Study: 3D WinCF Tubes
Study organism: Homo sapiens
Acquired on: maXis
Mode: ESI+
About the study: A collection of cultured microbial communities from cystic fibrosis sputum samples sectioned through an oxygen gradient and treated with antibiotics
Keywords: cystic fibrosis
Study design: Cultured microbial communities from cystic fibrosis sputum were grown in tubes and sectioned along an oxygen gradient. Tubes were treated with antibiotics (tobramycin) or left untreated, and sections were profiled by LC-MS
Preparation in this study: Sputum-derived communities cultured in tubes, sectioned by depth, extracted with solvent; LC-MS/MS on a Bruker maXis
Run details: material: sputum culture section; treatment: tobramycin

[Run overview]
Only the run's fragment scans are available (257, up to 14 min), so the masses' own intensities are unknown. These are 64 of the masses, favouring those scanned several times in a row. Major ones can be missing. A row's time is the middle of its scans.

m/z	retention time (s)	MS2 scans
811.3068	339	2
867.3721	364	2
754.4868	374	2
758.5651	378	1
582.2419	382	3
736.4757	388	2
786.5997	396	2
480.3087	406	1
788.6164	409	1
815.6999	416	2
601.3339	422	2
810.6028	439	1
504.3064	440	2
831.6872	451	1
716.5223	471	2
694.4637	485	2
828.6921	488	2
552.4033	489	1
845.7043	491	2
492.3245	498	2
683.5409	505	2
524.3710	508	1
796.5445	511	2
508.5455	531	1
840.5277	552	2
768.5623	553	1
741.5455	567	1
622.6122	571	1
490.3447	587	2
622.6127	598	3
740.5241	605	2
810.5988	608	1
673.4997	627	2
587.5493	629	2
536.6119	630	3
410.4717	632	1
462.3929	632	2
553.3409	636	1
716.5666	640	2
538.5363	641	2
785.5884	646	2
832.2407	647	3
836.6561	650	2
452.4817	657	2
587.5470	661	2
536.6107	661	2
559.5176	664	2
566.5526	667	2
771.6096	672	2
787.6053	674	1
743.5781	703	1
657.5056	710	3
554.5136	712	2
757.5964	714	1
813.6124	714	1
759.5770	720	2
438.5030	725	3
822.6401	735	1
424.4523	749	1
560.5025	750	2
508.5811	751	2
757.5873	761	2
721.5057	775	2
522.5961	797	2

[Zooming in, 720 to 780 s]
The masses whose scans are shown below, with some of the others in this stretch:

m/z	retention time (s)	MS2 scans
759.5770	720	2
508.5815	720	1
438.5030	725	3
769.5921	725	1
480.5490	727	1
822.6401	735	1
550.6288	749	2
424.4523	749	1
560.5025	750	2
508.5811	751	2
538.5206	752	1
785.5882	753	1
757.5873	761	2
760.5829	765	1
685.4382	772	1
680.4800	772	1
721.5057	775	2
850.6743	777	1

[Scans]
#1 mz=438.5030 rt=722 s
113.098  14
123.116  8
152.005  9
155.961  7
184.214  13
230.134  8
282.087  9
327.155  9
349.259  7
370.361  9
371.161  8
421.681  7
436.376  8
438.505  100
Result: Ion formula probably C30H64N+. A better scan would help confirm this.

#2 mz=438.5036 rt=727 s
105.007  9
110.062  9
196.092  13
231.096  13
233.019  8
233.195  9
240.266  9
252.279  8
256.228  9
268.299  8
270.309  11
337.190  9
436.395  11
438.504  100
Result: Ion formula probably C30H64N+.

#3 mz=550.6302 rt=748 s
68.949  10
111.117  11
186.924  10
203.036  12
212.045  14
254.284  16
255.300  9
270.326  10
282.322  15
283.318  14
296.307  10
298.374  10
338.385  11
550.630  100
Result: Ion formula probably C38H80N+. A better scan would help confirm this.

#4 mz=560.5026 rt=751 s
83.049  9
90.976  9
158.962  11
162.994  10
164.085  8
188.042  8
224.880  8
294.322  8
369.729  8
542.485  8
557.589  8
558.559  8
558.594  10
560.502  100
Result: Composition C34H67NNaO3+; not identified further. This ion alone may not settle the call.

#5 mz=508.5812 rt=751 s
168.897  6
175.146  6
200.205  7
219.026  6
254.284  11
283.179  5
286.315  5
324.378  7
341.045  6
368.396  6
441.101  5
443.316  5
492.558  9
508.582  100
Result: Ion formula probably C35H74N+.

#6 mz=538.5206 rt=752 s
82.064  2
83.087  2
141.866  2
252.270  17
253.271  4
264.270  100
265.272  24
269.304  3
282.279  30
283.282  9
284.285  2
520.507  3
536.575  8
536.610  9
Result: Lipid: Cer 18:1;O2/16:0 (C34H67NO3, [M+H]+).
Fragment ions:
  282.279 = C18H36NO+
  264.270 = C18H34N+
  252.270 = C17H34N+

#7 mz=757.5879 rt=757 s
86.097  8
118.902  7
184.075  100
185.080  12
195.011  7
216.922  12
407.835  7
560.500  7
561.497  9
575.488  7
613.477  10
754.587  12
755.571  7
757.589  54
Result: Ion formula probably C42H82N2O7P+. Estimated probability 0.58.
Fragment ions:
  757.589 = precursor
  560.500 = C36H66NO3+
  86.097 = C5H12N+

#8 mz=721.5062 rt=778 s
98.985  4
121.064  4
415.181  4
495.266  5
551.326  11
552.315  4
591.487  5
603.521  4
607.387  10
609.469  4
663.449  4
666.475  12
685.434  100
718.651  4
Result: Ion formula probably C44H70N2O4P+. This ion alone may not settle the call. Some main peaks are unassigned, so the spectrum may be mixed.

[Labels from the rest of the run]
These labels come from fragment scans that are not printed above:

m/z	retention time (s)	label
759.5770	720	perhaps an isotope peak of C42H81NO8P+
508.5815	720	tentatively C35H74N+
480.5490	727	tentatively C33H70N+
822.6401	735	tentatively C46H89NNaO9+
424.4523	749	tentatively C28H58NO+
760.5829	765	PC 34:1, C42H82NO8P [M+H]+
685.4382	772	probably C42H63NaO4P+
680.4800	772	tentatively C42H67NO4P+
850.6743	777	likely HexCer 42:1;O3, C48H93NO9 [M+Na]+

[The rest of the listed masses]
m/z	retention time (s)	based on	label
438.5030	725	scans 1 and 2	tentatively C30H64N+
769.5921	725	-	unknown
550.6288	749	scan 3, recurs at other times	tentatively C38H80N+ (perhaps background, or a peak's tail)
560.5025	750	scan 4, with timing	probably [M+Na]+ of the molecule that gives 538.5206 (Cer 18:1;O2/16:0)
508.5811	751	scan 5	tentatively C35H74N+
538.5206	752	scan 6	Cer 18:1;O2/16:0, C34H67NO3 [M+H]+
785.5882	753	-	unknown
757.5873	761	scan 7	tentatively C42H82N2O7P+
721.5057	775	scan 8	tentatively C44H70N2O4P+ (the spectrum may be mixed)

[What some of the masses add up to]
- At 752 s, 2 masses probably come from one molecule, Cer 18:1;O2/16:0 (C34H67NO3): 538.5206 [M+H]+ and 560.5025 [M+Na]+.